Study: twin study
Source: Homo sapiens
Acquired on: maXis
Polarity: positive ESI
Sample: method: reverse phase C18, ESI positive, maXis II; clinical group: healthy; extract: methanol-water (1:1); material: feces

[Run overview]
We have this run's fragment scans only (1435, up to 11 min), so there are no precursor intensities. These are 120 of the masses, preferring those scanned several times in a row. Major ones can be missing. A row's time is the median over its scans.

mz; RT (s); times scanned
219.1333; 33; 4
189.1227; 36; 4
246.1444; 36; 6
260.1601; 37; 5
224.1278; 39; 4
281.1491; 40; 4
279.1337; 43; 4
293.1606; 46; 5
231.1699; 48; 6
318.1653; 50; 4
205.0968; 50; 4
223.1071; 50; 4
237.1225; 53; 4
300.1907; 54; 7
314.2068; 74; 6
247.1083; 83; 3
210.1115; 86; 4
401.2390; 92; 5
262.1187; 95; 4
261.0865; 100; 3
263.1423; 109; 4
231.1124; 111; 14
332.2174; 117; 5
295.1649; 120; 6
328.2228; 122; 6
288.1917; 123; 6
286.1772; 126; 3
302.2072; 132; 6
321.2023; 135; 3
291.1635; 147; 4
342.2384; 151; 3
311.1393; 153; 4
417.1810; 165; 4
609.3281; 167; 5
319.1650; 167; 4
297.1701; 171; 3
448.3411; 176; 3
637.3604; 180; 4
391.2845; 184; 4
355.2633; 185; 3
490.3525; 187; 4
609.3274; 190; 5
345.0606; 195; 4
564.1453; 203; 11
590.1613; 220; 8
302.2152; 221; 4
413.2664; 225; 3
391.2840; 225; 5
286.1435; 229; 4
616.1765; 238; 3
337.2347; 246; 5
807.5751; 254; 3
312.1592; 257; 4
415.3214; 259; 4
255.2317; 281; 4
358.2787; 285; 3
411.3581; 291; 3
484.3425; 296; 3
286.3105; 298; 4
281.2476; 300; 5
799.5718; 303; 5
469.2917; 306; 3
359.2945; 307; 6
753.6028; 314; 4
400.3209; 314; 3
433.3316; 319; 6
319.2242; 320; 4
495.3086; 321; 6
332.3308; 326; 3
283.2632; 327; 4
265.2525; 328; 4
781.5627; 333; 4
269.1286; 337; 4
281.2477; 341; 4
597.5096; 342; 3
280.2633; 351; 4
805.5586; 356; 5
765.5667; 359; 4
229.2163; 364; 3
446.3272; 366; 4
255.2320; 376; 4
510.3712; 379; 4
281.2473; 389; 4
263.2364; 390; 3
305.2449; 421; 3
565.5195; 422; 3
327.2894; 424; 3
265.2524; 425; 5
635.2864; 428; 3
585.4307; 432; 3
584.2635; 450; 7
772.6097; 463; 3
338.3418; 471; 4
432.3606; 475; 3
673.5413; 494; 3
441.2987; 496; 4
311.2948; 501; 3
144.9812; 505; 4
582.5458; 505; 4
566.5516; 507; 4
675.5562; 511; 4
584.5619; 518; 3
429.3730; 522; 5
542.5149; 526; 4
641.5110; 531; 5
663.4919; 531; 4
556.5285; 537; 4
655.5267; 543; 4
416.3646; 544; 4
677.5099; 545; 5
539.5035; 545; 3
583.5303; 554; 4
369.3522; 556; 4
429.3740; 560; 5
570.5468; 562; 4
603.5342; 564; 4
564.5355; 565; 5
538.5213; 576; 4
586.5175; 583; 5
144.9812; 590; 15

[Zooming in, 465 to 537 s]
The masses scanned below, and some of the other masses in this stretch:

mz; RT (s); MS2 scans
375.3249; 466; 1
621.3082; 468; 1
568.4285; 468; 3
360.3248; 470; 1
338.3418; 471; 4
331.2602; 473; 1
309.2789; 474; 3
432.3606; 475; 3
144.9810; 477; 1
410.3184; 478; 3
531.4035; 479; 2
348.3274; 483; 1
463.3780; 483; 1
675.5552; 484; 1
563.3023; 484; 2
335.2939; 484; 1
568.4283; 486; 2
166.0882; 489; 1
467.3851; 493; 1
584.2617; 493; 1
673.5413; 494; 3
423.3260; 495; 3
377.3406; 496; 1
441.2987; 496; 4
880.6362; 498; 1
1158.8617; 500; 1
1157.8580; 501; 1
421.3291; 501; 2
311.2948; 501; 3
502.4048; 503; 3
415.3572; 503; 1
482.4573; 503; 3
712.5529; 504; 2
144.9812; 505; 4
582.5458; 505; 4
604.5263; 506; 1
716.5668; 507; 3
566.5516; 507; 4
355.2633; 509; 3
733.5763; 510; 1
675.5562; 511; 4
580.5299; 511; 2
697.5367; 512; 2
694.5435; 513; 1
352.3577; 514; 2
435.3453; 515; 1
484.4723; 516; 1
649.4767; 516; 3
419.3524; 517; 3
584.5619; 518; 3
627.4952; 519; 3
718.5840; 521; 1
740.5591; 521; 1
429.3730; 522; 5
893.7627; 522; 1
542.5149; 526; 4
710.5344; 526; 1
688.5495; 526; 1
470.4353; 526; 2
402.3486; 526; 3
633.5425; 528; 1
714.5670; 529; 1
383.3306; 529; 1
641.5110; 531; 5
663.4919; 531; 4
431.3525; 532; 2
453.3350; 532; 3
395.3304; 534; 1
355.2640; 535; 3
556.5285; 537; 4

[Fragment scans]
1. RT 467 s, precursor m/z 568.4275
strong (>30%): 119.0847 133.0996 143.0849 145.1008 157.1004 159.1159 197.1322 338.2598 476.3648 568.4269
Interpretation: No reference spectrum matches. No formula scored well. Low-mass fragments fit 159.1159 C12H15+, 157.1004 C12H13+, 145.1008 C11H13+, 143.0849 C11H11+, 119.0847 C9H11+.

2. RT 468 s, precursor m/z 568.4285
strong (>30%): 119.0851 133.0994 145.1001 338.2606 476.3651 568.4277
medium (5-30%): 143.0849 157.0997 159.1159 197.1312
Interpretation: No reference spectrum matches. No formula scored well. Low-mass fragments fit 159.1159 C12H15+, 145.1001 C11H13+, 143.0849 C11H11+, 119.0851 C9H11+.

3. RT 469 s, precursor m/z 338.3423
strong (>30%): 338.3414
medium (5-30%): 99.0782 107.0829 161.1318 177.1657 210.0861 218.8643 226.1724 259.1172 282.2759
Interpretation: The ion is C22H44NO+. This scan alone may not settle the call.

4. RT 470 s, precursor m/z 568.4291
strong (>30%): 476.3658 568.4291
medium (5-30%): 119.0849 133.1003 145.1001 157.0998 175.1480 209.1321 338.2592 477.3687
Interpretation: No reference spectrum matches. No formula scored well. Low-mass fragments fit 145.1001 C11H13+, 133.1003 C10H13+, 119.0849 C9H11+.

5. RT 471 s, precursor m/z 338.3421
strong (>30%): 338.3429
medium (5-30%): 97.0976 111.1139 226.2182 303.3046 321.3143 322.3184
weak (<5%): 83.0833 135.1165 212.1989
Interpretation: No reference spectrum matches. No formula scored well. Mass differences fit NH3 to 321.3143, H2O + NH3 to 303.3046. Low-mass fragments fit 135.1165 C10H15+.

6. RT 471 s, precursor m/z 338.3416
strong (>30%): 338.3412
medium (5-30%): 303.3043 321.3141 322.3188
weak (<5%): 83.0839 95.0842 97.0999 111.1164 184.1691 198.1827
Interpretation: Probably FA 22:1 amide, C22H43NO, as [M+H]+. This scan alone may not settle the call.
Fragment ions: m/z 95.0842 C7H11+ | m/z 97.0999 C7H13+ | m/z 111.1164 C8H15+ | m/z 184.1691 C11H22NO+ (C11H22 lost) | m/z 303.3043 C22H39+ (H2O + NH3 lost) | m/z 321.3141 C22H41O+ (NH3 lost) | m/z 338.3412 C22H44NO+ (precursor)

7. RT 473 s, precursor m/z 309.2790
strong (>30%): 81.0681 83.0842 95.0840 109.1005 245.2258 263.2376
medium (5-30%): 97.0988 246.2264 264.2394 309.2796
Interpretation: The ion is C20H37O2+. This scan alone may not settle the call.

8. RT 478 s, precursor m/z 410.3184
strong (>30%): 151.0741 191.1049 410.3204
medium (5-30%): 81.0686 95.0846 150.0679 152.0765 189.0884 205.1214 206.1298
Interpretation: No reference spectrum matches. No formula scored well. Low-mass fragments fit 95.0846 C7H11+.

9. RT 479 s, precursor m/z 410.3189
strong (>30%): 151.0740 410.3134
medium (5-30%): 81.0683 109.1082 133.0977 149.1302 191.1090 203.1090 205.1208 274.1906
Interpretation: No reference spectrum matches. No formula scored well.

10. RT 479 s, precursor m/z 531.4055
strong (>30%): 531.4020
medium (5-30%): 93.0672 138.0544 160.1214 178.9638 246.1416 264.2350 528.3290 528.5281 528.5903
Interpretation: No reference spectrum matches. No formula scored well. Low-mass fragments fit 138.0544 C7H8NO2+.

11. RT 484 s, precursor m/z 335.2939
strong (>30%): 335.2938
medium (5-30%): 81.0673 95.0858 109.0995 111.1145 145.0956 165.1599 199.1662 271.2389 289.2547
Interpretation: Tentative composition C22H39O2+.

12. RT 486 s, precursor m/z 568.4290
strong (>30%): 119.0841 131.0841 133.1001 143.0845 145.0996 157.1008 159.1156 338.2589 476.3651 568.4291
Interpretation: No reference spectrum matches. No formula scored well. Low-mass fragments fit 159.1156 C12H15+, 157.1008 C12H13+, 143.0845 C11H11+, 133.1001 C10H13+.

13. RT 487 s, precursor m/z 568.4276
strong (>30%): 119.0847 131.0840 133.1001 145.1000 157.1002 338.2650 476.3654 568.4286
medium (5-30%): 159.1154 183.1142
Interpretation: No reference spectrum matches. No formula scored well. Low-mass fragments fit 157.1002 C12H13+, 145.1000 C11H13+, 133.1001 C10H13+, 119.0847 C9H11+.

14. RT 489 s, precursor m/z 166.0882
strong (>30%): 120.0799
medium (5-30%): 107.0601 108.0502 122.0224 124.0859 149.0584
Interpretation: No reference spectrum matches. No formula scored well.

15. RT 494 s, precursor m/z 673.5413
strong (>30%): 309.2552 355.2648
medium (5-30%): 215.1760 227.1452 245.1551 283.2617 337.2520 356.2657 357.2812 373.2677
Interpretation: Tentative composition C42H73O6+. This scan alone may not settle the call.

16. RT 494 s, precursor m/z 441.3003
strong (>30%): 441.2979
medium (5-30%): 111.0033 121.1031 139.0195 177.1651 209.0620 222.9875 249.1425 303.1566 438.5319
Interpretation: Tentative composition C28H41O4+.

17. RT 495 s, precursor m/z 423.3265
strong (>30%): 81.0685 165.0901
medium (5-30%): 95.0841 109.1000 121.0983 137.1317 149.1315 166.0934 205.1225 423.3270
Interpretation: The ion is C29H43O2+. This scan alone may not settle the call.
Fragment ions: m/z 109.1000 C8H13+ | m/z 137.1317 C10H17+ | m/z 149.1315 C11H17+ | m/z 165.0901 C10H13O2+ | m/z 205.1225 C13H17O2+ | m/z 423.3270 C29H43O2+ (precursor)
Structure candidates for C29H42O2 [M+H]+, most likely first: CC(C)=CCCC(C)=CC=CC(C)=CCCC1(C)CCc2c(C)c(O)c(C)c(C)c2O1, p=0.12 | none of these, p=0.88

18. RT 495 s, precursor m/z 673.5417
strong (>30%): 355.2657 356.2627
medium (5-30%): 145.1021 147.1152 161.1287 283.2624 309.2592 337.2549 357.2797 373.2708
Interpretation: The ion is C42H73O6+. This scan alone may not settle the call.

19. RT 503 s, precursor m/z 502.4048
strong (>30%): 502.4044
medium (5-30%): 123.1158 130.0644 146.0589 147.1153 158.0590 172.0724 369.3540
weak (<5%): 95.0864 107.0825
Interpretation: Tentative composition C35H52NO+.
Fragment ions: m/z 123.1158 C9H15+ | m/z 130.0644 C9H8N+ | m/z 146.0589 C9H8NO+ | m/z 147.1153 C11H15+ | m/z 158.0590 C10H8NO+ | m/z 502.4044 C35H52NO+ (precursor)
Structure candidates for C35H51NO [M+H]+, most likely first: CC(C)CCCC(C)C1CCC2C3CC=C4CC(C5C(=O)Nc6ccccc65)CCC4(C)C3CCC12C (in silico), p=0.09 | CC(C)CCCC(C)C1CCC2C3CC=C4CC(c5c[nH]c6ccc(O)cc56)CCC4(C)C3CCC12C (in silico), p=0.03 | none of these, p=0.88

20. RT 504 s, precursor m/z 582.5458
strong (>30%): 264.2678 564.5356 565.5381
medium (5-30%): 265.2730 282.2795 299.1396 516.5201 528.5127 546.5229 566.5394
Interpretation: C36H72NO4+; most likely C36H71NO4 as [M+H]+. No structure assigned. Class: Sphingolipids.
Fragment ions: m/z 264.2678 C18H34N+ | m/z 528.5127 C36H66NO+ (3 H2O lost) | m/z 546.5229 C36H68NO2+ (2 H2O lost)

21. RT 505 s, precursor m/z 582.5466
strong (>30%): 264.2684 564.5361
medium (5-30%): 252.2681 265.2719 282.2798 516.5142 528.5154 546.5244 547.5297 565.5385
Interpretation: C36H72NO4+; most likely C36H71NO4 as [M+H]+. No structure assigned. Class: Sphingolipids.
Fragment ions: m/z 252.2681 C17H34N+ | m/z 264.2684 C18H34N+ | m/z 516.5142 C35H66NO+ | m/z 546.5244 C36H68NO2+ (2 H2O lost)

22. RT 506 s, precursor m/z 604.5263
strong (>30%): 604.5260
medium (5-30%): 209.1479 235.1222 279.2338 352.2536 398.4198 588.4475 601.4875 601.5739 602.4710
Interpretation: Comes out with scan 20, and the two masses fit one molecule, C36H71NO4, as [M+H]+ there and [M+Na]+ here. So this ion is probably C36H71NNaO4+.

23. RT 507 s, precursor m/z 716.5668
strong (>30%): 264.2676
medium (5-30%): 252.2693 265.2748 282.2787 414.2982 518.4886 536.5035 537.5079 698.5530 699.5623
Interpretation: C40H78NO9+; most likely C40H77NO9 as [M+H]+. No structure assigned. Class: Sphingolipids.
Fragment ions: m/z 264.2676 C18H34N+ | m/z 282.2787 C18H36NO+ | m/z 536.5035 C34H66NO3+ (C6H12O6 lost) | m/z 698.5530 C40H76NO8+ (H2O lost)

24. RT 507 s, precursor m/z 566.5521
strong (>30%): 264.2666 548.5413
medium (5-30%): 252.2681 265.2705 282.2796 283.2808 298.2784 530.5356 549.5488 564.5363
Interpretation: Fragments are those of a ceramide. Mass fits Cer 18:1;O2/18:0, C36H71NO3, as [M+H]+. Double-bond positions are not determined.
Fragment ions: m/z 252.2681 C17H34N+ | m/z 264.2666 C18H34N+

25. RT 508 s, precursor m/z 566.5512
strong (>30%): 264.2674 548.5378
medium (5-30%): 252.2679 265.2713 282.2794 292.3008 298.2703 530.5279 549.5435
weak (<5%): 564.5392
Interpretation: Cer 18:1;O2/18:0, C36H71NO3, [M+H]+; ceramide by its class-specific fragments.
Fragment ions: m/z 252.2679 C17H34N+ | m/z 264.2674 C18H34N+ | m/z 282.2794 C18H36NO+ | m/z 530.5279 C36H68NO+ (2 H2O lost) | m/z 548.5378 C36H70NO2+ (H2O lost)

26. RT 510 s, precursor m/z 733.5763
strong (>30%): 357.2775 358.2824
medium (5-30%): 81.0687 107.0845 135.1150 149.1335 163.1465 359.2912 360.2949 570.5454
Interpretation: C48H77O5+; most likely C48H76O5 as [M+H]+. No structure assigned.

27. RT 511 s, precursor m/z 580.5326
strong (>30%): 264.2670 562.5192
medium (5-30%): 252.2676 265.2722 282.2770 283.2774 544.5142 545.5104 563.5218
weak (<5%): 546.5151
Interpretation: C36H70NO4+; most likely C36H69NO4 as [M+H]+. No structure assigned. Class: Sphingolipids.
Fragment ions: m/z 252.2676 C17H34N+ | m/z 264.2670 C18H34N+ | m/z 282.2770 C18H36NO+ | m/z 562.5192 C36H68NO3+ (H2O lost)

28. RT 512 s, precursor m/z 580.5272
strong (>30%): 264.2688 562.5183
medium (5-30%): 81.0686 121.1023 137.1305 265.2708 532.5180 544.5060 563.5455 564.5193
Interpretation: Tentative composition C36H70NO4+.

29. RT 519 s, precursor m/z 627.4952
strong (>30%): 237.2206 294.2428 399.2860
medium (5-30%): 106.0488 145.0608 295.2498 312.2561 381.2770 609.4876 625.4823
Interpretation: C35H67N2O7+; most likely C35H66N2O7 as [M+H]+. No structure assigned. Class: Carboxylic acids and derivatives.
Fragment ions: m/z 106.0488 C3H8NO3+ | m/z 145.0608 C5H9N2O3+ | m/z 237.2206 C16H29O+ | m/z 294.2428 C18H32NO2+ | m/z 312.2561 C21H32N2+•
Structure candidates for C35H66N2O7 [M+H]+, most likely first: NAGlySer 14:0/16:0, CCCCCCCCCCCCCC(=O)OC(CCCCCCCC)CCCCCCC(=O)NCC(=O)NC(CO)C(=O)O, p=0.08 | CCCCCCCCCCCCCC(=O)OC(CCCCCCCCCCCCC)CC(=O)NCC(=O)NC(CO)C(=O)O (in silico), p=0.04 | CC(C)CCCCCCCCCCC(=O)OC(CCCCCCCCCCC(C)C)CC(=O)NCC(=O)NC(CO)C(=O)O (in silico), p=0.04 | none of these, p=0.84

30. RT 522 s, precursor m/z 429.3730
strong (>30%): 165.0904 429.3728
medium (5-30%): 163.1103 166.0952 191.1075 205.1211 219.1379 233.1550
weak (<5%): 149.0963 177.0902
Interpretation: The ion is C29H49O2+. Class: Prenol lipids.
Fragment ions: m/z 149.0963 C10H13O+ | m/z 163.1103 C11H15O+ | m/z 165.0904 C10H13O2+ | m/z 177.0902 C11H13O2+ | m/z 205.1211 C13H17O2+ | m/z 219.1379 C14H19O2+ | m/z 429.3728 C29H49O2+ (precursor)
Structure candidates for C29H48O2 [M+H]+, most likely first: Cc1c(C)c2c(c(C)c1O)CCC(C)(C=CCC(C)CCCC(C)CCCC(C)C)O2, p=0.26 | none of these, p=0.74

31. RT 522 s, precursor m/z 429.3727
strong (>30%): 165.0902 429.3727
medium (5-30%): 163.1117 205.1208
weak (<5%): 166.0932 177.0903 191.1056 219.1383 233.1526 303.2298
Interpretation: The ion is C29H49O2+. Class: Prenol lipids.
Fragment ions: m/z 163.1117 C11H15O+ | m/z 165.0902 C10H13O2+ | m/z 177.0903 C11H13O2+ | m/z 191.1056 C12H15O2+ | m/z 205.1208 C13H17O2+ | m/z 233.1526 C15H21O2+ (C14H28 lost) | m/z 303.2298 C20H31O2+ (C9H18 lost) | m/z 429.3727 C29H49O2+ (precursor)
Structure candidates for C29H48O2 [M+H]+, most likely first: Cc1c(C)c2c(c(C)c1O)CCC(C)(C=CCC(C)CCCC(C)CCCC(C)C)O2, p=0.26 | none of these, p=0.74

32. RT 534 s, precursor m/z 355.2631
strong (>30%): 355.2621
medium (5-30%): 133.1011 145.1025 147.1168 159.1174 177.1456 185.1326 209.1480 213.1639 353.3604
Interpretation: The ion is C24H35O2+.

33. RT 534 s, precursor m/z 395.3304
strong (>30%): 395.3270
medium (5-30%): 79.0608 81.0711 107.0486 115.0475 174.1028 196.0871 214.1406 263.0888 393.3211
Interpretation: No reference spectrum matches. No formula scored well. Low-mass fragments fit 107.0486 C7H7O+.

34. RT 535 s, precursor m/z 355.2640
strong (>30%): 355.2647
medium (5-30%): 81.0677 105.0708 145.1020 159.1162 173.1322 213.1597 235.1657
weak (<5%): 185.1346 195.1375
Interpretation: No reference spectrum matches. No formula scored well. Low-mass fragments fit 173.1322 C13H17+, 159.1162 C12H15+.

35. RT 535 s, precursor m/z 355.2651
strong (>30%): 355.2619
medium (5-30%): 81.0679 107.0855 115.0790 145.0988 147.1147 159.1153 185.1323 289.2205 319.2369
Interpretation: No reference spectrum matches. No formula scored well. Low-mass fragments fit 107.0855 C8H11+.

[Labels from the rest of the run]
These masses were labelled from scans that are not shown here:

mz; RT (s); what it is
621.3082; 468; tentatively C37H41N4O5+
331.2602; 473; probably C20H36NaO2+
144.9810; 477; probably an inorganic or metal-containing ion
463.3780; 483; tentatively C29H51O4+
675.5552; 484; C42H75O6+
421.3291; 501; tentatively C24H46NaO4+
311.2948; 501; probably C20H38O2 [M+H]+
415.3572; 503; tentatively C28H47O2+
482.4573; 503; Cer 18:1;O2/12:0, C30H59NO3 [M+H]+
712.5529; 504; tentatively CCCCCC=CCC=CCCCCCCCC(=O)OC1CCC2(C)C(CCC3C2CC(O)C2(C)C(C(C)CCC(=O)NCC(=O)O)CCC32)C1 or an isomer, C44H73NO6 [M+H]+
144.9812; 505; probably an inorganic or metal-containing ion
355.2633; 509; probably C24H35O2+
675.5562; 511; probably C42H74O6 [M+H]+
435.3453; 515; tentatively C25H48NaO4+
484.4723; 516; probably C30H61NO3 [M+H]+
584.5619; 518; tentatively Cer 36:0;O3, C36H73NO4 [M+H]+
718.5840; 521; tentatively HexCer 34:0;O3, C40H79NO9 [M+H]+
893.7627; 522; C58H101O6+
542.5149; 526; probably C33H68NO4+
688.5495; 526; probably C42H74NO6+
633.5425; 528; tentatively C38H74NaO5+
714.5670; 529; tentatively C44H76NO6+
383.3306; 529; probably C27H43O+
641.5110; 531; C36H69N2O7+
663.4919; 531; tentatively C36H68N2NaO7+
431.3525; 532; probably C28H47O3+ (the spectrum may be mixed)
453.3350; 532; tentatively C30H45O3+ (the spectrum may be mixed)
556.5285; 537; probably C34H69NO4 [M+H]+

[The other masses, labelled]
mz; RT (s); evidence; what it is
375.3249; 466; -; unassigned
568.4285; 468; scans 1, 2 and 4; unassigned
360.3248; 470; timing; probably [M+Na]+ of the molecule that gives 338.3418 (likely FA 22:1 amide), usually a lab contaminant
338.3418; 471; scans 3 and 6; likely FA 22:1 amide, C22H43NO [M+H]+, usually a lab contaminant
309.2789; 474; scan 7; probably C20H37O2+
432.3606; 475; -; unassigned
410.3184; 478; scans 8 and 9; unassigned
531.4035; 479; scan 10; unassigned
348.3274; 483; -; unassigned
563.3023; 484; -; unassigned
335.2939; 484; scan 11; tentatively C22H39O2+
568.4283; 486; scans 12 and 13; unassigned
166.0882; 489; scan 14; unassigned
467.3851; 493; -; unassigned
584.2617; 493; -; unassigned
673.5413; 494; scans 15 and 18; tentatively C42H73O6+
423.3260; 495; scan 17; probably C29H43O2+
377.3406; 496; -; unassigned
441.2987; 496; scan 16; tentatively C28H41O4+
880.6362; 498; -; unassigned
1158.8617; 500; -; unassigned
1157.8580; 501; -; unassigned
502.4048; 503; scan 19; tentatively C35H52NO+
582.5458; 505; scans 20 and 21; probably C36H71NO4 [M+H]+
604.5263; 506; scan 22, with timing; probably [M+Na]+ of the molecule that gives 582.5458 (C36H71NO4)
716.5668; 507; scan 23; probably C40H77NO9 [M+H]+
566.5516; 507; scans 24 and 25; Cer 18:1;O2/18:0, C36H71NO3 [M+H]+
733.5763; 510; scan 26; probably C48H76O5 [M+H]+
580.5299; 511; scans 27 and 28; probably C36H69NO4 [M+H]+
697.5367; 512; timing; probably [M+Na]+ of the molecule that gives 675.5562 (C42H74O6)
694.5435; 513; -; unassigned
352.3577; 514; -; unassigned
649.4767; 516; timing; probably [M+Na]+ of the molecule that gives 627.4952 (C35H66N2O7)
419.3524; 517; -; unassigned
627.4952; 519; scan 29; probably C35H66N2O7 [M+H]+
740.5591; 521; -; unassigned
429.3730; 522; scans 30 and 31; C29H49O2+
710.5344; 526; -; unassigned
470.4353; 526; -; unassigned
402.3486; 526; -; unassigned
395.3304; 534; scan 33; unassigned
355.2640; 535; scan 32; probably C24H35O2+

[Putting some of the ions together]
- At 471 s, 2 masses probably come from one molecule, likely FA 22:1 amide (C22H43NO), usually a lab contaminant: 338.3418 [M+H]+ and 360.3248 [M+Na]+.
- At 505 s, 2 masses probably come from one molecule, C36H71NO4: 582.5458 [M+H]+ and 604.5263 [M+Na]+.
- At 511 s, 2 masses probably come from one molecule, C42H74O6: 675.5562 [M+H]+ and 697.5367 [M+Na]+.
- At 519 s, 2 masses probably come from one molecule, C35H66N2O7: 627.4952 [M+H]+ and 649.4767 [M+Na]+.